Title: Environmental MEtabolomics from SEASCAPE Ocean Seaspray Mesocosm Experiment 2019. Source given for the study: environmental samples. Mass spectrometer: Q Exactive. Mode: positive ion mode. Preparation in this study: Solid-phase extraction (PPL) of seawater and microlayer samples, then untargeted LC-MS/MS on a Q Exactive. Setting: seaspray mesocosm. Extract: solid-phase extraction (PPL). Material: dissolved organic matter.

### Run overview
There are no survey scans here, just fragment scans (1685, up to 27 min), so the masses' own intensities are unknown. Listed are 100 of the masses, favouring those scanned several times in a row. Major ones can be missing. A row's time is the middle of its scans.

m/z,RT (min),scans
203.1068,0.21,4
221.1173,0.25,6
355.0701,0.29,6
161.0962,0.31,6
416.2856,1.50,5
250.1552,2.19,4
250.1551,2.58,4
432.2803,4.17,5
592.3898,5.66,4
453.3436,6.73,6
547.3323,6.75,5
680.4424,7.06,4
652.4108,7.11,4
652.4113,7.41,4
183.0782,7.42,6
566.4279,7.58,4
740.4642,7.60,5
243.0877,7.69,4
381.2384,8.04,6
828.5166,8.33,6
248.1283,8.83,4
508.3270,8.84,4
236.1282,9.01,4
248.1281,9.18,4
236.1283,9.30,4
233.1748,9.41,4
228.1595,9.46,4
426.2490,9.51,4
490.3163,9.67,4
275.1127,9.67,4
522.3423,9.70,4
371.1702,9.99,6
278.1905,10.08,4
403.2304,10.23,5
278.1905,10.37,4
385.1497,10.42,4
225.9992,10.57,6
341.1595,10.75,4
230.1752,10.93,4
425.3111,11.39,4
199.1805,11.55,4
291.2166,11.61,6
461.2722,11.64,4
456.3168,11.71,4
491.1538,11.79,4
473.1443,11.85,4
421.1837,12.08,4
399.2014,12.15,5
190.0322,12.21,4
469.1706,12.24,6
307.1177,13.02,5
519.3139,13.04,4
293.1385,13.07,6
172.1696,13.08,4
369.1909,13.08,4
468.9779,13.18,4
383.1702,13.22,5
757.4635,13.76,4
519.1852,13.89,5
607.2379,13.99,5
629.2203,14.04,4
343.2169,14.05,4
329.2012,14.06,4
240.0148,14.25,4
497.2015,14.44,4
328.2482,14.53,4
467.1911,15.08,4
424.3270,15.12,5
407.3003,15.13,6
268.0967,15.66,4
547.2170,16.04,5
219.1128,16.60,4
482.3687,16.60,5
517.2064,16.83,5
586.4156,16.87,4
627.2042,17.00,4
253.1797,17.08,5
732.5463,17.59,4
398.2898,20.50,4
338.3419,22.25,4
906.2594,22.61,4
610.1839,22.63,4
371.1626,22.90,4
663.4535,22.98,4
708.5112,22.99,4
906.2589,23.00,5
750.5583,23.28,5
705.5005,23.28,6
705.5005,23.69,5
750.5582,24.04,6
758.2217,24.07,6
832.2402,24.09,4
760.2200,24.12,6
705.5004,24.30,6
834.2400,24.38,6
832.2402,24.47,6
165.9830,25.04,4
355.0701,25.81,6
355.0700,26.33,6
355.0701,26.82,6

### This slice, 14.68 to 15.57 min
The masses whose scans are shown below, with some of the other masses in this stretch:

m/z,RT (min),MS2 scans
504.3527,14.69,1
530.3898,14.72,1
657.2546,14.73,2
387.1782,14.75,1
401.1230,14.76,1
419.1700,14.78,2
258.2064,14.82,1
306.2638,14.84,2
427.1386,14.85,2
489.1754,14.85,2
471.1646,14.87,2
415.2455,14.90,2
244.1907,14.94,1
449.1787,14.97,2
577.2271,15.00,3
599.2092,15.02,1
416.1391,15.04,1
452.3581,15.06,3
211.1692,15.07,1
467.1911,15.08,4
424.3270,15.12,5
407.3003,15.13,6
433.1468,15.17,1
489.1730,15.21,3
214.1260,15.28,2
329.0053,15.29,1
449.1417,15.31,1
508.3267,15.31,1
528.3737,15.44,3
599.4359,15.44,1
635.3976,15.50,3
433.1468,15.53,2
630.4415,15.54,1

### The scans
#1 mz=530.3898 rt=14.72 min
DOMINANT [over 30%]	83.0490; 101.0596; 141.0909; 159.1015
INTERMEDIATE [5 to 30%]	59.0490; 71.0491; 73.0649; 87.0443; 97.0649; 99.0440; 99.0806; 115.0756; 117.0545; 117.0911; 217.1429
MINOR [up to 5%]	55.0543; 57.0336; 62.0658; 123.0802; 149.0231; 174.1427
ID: Likely formula C25H52O10 ([M+NH4]+, ion C25H56NO10+). Confidence 0.82.
Peaks: m/z 55.0543 C4H7+; m/z 57.0336 C3H5O+; m/z 59.0490 C3H7O+; m/z 71.0491 C4H7O+; m/z 73.0649 C4H9O+; m/z 83.0490 C5H7O+; m/z 87.0443 C4H7O2+; m/z 97.0649 C6H9O+; m/z 99.0440 C5H7O2+; m/z 99.0806 C6H11O+; m/z 101.0596 C5H9O2+; m/z 115.0756 C6H11O2+; m/z 117.0545 C5H9O3+; m/z 117.0911 C6H13O2+; m/z 123.0802 C8H11O+; m/z 141.0909 C8H13O2+; m/z 149.0231 C8H5O3+; m/z 159.1015 C8H15O3+; m/z 217.1429 C11H21O4+

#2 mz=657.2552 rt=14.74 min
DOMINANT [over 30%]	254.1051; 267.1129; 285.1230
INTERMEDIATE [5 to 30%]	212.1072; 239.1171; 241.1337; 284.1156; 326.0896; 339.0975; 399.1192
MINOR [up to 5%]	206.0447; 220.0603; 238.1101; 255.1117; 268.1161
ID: Ion formula probably C35H37N4O9+. Confidence 0.69.
Peaks: m/z 212.1072 C14H14NO+; m/z 239.1171 C15H15N2O+; m/z 241.1337 C15H17N2O+; m/z 254.1051 C15H14N2O2+•; m/z 255.1117 C15H15N2O2+; m/z 267.1129 C16H15N2O2+; m/z 284.1156 C16H16N2O3+•; m/z 285.1230 C16H17N2O3+; m/z 339.0975 C18H15N2O5+; m/z 399.1192 C20H19N2O7+

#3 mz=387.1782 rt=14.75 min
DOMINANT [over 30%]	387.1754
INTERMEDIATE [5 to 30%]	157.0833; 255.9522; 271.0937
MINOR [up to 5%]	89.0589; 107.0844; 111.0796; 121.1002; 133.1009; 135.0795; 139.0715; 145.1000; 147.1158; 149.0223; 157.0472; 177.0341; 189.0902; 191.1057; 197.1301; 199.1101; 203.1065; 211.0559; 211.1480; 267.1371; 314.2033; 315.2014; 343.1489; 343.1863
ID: Ion formula probably C20H28NaO6+. Confidence 0.68.
Peaks: m/z 89.0589 C4H9O2+; m/z 107.0844 C8H11+; m/z 111.0796 C7H11O+; m/z 121.1002 C9H13+; m/z 133.1009 C10H13+; m/z 135.0795 C9H11O+; m/z 147.1158 C11H15+; m/z 149.0223 C8H5O3+; m/z 157.0472 C5H10NaO4+; m/z 157.0833 C6H14NaO3+; m/z 189.0902 C12H13O2+; m/z 191.1057 C12H15O2+; m/z 199.1101 C12H16NaO+; m/z 203.1065 C13H15O2+; m/z 211.1480 C16H19+; m/z 267.1371 C18H19O2+; m/z 271.0937 C14H16NaO4+; m/z 387.1754 precursor

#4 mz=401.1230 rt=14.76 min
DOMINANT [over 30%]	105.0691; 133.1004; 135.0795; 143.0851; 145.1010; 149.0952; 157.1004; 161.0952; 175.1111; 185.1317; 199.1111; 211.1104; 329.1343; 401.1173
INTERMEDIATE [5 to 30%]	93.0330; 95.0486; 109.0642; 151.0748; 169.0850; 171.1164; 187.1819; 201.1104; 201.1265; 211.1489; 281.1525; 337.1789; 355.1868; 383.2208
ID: Ion formula probably C21H21O8+. A better scan would help confirm this. Confidence 0.87.
Peaks: m/z 93.0330 C6H5O+; m/z 95.0486 C6H7O+; m/z 105.0691 C8H9+; m/z 109.0642 C7H9O+; m/z 133.1004 C10H13+; m/z 135.0795 C9H11O+; m/z 143.0851 C11H11+; m/z 145.1010 C11H13+; m/z 149.0952 C10H13O+; m/z 151.0748 C9H11O2+; m/z 157.1004 C12H13+; m/z 161.0952 C11H13O+; m/z 169.0850 C9H13O3+; m/z 171.1164 C13H15+; m/z 175.1111 C12H15O+; m/z 185.1317 C14H17+; m/z 199.1111 C14H15O+; m/z 201.1265 C14H17O+

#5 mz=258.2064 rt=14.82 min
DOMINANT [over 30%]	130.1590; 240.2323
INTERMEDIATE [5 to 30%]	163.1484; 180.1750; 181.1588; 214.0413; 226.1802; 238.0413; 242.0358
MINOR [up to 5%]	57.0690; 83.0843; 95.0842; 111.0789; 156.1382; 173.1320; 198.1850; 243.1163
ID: The ion is C14H28NO3+. Confidence 0.99.
Peaks: m/z 130.1590 C8H20N+; m/z 156.1382 C9H18NO+; m/z 163.1484 C12H19+; m/z 173.1320 C13H17+; m/z 180.1750 C12H22N+ (loss of C2H6O3); m/z 181.1588 C12H21O+ (loss of C2H7NO2); m/z 198.1850 C12H24NO+ (loss of C2H4O2); m/z 226.1802 C13H24NO2+ (loss of CH4O)

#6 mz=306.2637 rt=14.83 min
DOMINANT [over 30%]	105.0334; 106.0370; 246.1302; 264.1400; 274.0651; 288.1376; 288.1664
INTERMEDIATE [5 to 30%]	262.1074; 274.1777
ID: Ion formula probably C16H36NO4+. A better scan would help confirm this.

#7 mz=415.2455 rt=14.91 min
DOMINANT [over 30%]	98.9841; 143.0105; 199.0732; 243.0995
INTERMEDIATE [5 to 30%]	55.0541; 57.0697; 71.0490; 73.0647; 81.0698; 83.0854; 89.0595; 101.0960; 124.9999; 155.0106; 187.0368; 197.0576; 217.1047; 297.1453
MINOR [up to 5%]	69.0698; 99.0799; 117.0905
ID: Likely formula C18H39O8P ([M+H]+, ion C18H40O8P+). Confidence 0.99. Class: Organic phosphoric acids and derivatives.
Peaks: m/z 55.0541 C4H7+; m/z 57.0697 C4H9+; m/z 71.0490 C4H7O+; m/z 73.0647 C4H9O+; m/z 81.0698 C6H9+; m/z 83.0854 C6H11+; m/z 89.0595 C4H9O2+; m/z 98.9841 H4O4P+; m/z 101.0960 C6H13O+; m/z 124.9999 C2H6O4P+; m/z 143.0105 C2H8O5P+; m/z 155.0106 C3H8O5P+; m/z 187.0368 C4H12O6P+; m/z 197.0576 C6H14O5P+; m/z 199.0732 C6H16O5P+; m/z 243.0995 C8H20O6P+; m/z 297.1453 C12H26O6P+

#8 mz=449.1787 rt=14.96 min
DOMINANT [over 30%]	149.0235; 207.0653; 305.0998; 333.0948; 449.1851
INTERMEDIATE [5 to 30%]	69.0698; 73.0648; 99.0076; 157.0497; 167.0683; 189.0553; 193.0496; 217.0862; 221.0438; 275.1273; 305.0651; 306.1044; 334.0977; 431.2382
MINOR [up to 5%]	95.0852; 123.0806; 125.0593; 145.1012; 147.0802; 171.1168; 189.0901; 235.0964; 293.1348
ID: Low-mass fragments fit 157.0497 C7H9O4+, 99.0076 C4H3O3+, 73.0648 C4H9O+, 69.0698 C5H9+.

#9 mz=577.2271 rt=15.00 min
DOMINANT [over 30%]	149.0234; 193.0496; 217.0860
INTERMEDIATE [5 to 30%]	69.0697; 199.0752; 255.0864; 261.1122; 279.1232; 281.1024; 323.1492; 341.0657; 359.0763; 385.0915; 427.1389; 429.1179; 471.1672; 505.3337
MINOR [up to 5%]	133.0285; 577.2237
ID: Likely formula C29H36O12 ([M+H]+, ion C29H37O12+). Confidence 0.74.
Peaks: m/z 69.0697 C5H9+; m/z 149.0234 C8H5O3+; m/z 193.0496 C10H9O4+; m/z 199.0752 C13H11O2+; m/z 217.0860 C13H13O3+; m/z 255.0864 C12H15O6+; m/z 261.1122 C15H17O4+; m/z 279.1232 C15H19O5+; m/z 281.1024 C14H17O6+; m/z 323.1492 C17H23O6+; m/z 341.0657 C18H13O7+; m/z 359.0763 C18H15O8+; m/z 385.0915 C20H17O8+; m/z 427.1389 C23H23O8+; m/z 429.1179 C22H21O9+; m/z 577.2237 precursor

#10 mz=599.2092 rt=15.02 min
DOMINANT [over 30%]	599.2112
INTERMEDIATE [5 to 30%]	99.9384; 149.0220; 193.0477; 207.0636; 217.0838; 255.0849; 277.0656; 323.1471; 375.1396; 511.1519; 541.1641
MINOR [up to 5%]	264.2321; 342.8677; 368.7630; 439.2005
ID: Comes out with scan 9, and the two masses fit one molecule, C29H36O12, as [M+H]+ there and [M+Na]+ here. So this ion is probably C29H36NaO12+.

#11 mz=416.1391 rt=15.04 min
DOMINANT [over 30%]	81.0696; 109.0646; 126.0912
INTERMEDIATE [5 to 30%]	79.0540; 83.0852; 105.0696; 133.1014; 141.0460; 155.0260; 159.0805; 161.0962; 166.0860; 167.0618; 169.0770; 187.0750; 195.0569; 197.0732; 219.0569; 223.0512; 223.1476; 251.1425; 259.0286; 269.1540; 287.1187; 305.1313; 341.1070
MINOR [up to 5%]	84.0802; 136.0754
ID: Ion formula probably C20H28Cl2NO4+. Confidence 0.62.
Peaks: m/z 79.0540 C6H7+; m/z 81.0696 C6H9+; m/z 83.0852 C6H11+; m/z 84.0802 C5H10N+; m/z 105.0696 C8H9+; m/z 109.0646 C7H9O+; m/z 126.0912 C7H12NO+; m/z 133.1014 C10H13+; m/z 136.0754 C8H10NO+; m/z 141.0460 C8H10Cl+; m/z 155.0260 C8H8ClO+; m/z 159.0805 C11H11O+; m/z 161.0962 C11H13O+; m/z 166.0860 C9H12NO2+; m/z 167.0618 C10H12Cl+; m/z 169.0770 C10H14Cl+; m/z 187.0750 C12H11O2+; m/z 195.0569 C11H12ClO+; m/z 197.0732 C11H14ClO+; m/z 219.0569 C13H12ClO+; m/z 223.0512 C12H12ClO2+; m/z 223.1476 C17H19+; m/z 251.1425 C18H19O+; m/z 259.0286 C12H13Cl2O2+; m/z 269.1540 C18H21O2+; m/z 287.1187 C18H20ClO+; m/z 341.1070 C18H23Cl2O2+ (loss of C2H5NO2)

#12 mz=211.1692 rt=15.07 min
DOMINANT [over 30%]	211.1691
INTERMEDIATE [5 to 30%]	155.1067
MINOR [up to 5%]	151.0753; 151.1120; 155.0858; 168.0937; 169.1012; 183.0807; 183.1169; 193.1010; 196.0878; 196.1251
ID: Likely formula C13H22O2 ([M+H]+, ion C13H23O2+). Confidence 0.83.
Peaks: m/z 155.1067 C9H15O2+ (loss of C4H8); m/z 211.1691 precursor

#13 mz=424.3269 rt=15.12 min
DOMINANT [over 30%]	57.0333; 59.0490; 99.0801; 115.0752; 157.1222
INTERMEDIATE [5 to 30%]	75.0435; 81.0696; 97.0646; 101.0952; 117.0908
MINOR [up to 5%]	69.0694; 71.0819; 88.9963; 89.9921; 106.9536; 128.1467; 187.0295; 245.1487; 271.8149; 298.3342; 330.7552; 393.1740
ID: [M+NH4]+ of C21H42O7; best candidate, uncertain: C=CCOCC(C)OCC(C)OCC(C)OCC(C)OCC(C)OCC(C)O. Confidence 0.62. Class: Organooxygen compounds.
Structure candidates for C21H42O7 [M+NH4]+, most likely first: C=CCOCC(C)OCC(C)OCC(C)OCC(C)OCC(C)OCC(C)O, p=0.62; C=CCOC(C)COC(C)COC(C)COC(C)COC(C)COC(C)CO (in silico), p=0.03; other, p=0.35
Peaks: m/z 57.0333 C3H5O+; m/z 59.0490 C3H7O+; m/z 75.0435 C3H7O2+; m/z 81.0696 C6H9+; m/z 97.0646 C6H9O+; m/z 99.0801 C6H11O+; m/z 101.0952 C6H13O+; m/z 115.0752 C6H11O2+; m/z 117.0908 C6H13O2+; m/z 157.1222 C9H17O2+

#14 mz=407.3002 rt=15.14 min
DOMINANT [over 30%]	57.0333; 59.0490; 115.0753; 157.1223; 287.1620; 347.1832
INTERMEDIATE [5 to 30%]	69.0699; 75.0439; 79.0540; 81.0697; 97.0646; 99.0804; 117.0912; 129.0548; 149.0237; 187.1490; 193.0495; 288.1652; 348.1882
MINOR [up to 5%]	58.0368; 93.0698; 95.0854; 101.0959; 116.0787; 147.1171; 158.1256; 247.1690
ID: Appears at about the same time as scan 13, and the two masses fit one molecule, C21H42O7, as [M+NH4]+ there and [M+H]+ here. Tentatively C=CCOCC(C)OCC(C)OCC(C)OCC(C)OCC(C)OCC(C)O or a related isomer (C21H42O7, [M+H]+). Confidence 0.51. Class: Organooxygen compounds.
Structure candidates for C21H42O7 [M+H]+, most likely first: C=CCOCC(C)OCC(C)OCC(C)OCC(C)OCC(C)OCC(C)O, p=0.29; other, p=0.71
Peaks: m/z 57.0333 C3H5O+; m/z 59.0490 C3H7O+; m/z 69.0699 C5H9+; m/z 75.0439 C3H7O2+; m/z 79.0540 C6H7+; m/z 81.0697 C6H9+; m/z 95.0854 C7H11+; m/z 97.0646 C6H9O+; m/z 99.0804 C6H11O+; m/z 115.0753 C6H11O2+; m/z 117.0912 C6H13O2+; m/z 129.0548 C6H9O3+; m/z 157.1223 C9H17O2+

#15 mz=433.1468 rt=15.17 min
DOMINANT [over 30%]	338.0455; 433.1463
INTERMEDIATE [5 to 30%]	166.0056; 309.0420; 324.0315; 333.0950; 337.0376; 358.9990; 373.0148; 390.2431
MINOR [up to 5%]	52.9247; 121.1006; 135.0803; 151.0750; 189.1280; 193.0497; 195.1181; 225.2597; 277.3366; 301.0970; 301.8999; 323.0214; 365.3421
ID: Ion formula probably C20H26NaO9+. A better scan would help confirm this.

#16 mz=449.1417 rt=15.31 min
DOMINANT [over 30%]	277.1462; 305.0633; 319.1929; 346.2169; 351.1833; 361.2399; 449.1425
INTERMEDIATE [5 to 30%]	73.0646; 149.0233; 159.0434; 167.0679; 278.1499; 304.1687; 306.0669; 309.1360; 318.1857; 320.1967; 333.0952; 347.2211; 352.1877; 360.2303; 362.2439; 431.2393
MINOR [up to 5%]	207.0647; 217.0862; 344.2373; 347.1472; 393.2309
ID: Ion formula probably C20H26NaO10+.

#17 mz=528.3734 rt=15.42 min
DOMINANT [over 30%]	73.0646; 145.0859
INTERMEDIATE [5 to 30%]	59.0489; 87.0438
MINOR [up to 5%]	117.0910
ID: Likely formula C25H50O10 ([M+NH4]+, ion C25H54NO10+). Confidence 0.84.
Peaks: m/z 59.0489 C3H7O+; m/z 73.0646 C4H9O+; m/z 87.0438 C4H7O2+; m/z 145.0859 C7H13O3+

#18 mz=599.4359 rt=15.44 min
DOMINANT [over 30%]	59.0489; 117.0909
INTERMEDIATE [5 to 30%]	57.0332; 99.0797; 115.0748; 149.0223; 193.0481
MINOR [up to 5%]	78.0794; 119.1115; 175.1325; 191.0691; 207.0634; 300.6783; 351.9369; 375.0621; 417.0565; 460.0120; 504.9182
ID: [M+H]+ of C30H62O11, probably PPG (10), CC(O)COC(C)COC(C)COC(C)COC(C)COC(C)COC(C)COC(C)COC(C)COC(C)CO. Confidence 0.71. Class: Organooxygen compounds.
Structure candidates for C30H62O11 [M+H]+, most likely first: PPG (10), CC(O)COC(C)COC(C)COC(C)COC(C)COC(C)COC(C)COC(C)COC(C)COC(C)CO, p=0.71; CC(O)COC(C)COC(C)COC(C)COC(C)COCC(C)OCC(C)OCC(C)OCC(C)OCC(C)O, p=0.05; other, p=0.24
Peaks: m/z 57.0332 C3H5O+; m/z 59.0489 C3H7O+; m/z 99.0797 C6H11O+; m/z 115.0748 C6H11O2+; m/z 117.0909 C6H13O2+; m/z 149.0223 C8H5O3+; m/z 175.1325 C9H19O3+

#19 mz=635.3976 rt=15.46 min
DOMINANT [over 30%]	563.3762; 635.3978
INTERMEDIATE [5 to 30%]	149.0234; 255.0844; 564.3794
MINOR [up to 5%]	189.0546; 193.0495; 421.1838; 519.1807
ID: Likely formula C30H60O12 ([M+Na]+, ion C30H60NaO12+). A better scan would help confirm this. Confidence 0.89.
Peaks: m/z 149.0234 C8H5O3+; m/z 563.3762 C27H56NaO10+ (loss of C3H4O2); m/z 635.3978 precursor

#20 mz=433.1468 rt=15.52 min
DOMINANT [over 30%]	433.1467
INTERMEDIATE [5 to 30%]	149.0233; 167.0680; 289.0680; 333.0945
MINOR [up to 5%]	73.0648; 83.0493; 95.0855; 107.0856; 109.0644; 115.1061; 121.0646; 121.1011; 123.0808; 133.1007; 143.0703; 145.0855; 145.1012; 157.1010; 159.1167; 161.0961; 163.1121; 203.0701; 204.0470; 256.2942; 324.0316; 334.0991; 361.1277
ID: Ion formula probably C20H26NaO9+. Confidence 0.66.
Peaks: m/z 73.0648 C4H9O+; m/z 83.0493 C5H7O+; m/z 95.0855 C7H11+; m/z 107.0856 C8H11+; m/z 109.0644 C7H9O+; m/z 121.0646 C8H9O+; m/z 121.1011 C9H13+; m/z 123.0808 C8H11O+; m/z 133.1007 C10H13+; m/z 143.0703 C7H11O3+; m/z 145.0855 C7H13O3+; m/z 145.1012 C11H13+; m/z 149.0233 C8H5O3+; m/z 157.1010 C12H13+; m/z 159.1167 C12H15+; m/z 161.0961 C11H13O+; m/z 163.1121 C11H15O+; m/z 167.0680 C7H12NaO3+; m/z 203.0701 C12H11O3+; m/z 289.0680 C13H14NaO6+; m/z 333.0945 C15H18NaO7+; m/z 361.1277 C19H21O7+; m/z 433.1467 precursor

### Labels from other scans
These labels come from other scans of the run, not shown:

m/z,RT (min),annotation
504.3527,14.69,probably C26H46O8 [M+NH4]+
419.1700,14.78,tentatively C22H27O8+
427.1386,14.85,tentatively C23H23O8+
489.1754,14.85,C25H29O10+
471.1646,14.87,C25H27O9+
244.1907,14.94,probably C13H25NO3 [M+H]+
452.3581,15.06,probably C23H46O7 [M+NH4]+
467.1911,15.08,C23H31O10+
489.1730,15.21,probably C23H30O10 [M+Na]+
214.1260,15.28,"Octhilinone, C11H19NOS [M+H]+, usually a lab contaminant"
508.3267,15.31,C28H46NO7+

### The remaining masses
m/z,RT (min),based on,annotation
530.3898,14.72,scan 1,probably C25H52O10 [M+NH4]+
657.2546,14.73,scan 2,tentatively C35H37N4O9+
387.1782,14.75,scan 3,tentatively C20H28NaO6+
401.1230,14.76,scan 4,tentatively C21H21O8+
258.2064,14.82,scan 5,C14H28NO3+
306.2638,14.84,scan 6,tentatively C16H36NO4+
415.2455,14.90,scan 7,probably C18H39O8P [M+H]+
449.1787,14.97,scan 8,unassigned
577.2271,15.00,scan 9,probably C29H36O12 [M+H]+
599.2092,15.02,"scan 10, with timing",probably [M+Na]+ of the molecule that gives 577.2271 (C29H36O12)
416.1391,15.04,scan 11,tentatively C20H28Cl2NO4+
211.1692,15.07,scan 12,probably C13H22O2 [M+H]+
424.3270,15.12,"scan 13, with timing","probably [M+NH4]+ of the molecule that gives 407.3003 (tentatively C=CCOCC(C)OCC(C)OCC(C)OCC(C)OCC(C)OCC(C)O or an isomer), usually a lab contaminant"
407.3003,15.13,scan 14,"tentatively C=CCOCC(C)OCC(C)OCC(C)OCC(C)OCC(C)OCC(C)O or an isomer, C21H42O7 [M+H]+, usually a lab contaminant"
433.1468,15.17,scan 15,tentatively C20H26NaO9+
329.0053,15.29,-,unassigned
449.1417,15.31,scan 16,tentatively C20H26NaO10+
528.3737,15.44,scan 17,probably C25H50O10 [M+NH4]+
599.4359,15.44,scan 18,"likely PPG (10), C30H62O11 [M+H]+, usually a lab contaminant"
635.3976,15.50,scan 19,probably C30H60O12 [M+Na]+
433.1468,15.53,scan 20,tentatively C20H26NaO9+
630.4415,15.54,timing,probably [M+NH4]+ of the molecule that gives 635.3976 (C30H60O12)

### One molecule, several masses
- At 15.00 min, 2 masses probably come from one molecule, C29H36O12: 577.2271 [M+H]+ and 599.2092 [M+Na]+.
- At 15.13 min, 2 masses probably come from one molecule, tentatively C=CCOCC(C)OCC(C)OCC(C)OCC(C)OCC(C)OCC(C)O or an isomer (C21H42O7), usually a lab contaminant: 407.3003 [M+H]+ and 424.3270 [M+NH4]+.
- At 15.50 min, 2 masses probably come from one molecule, C30H60O12: 635.3976 [M+Na]+ and 630.4415 [M+NH4]+.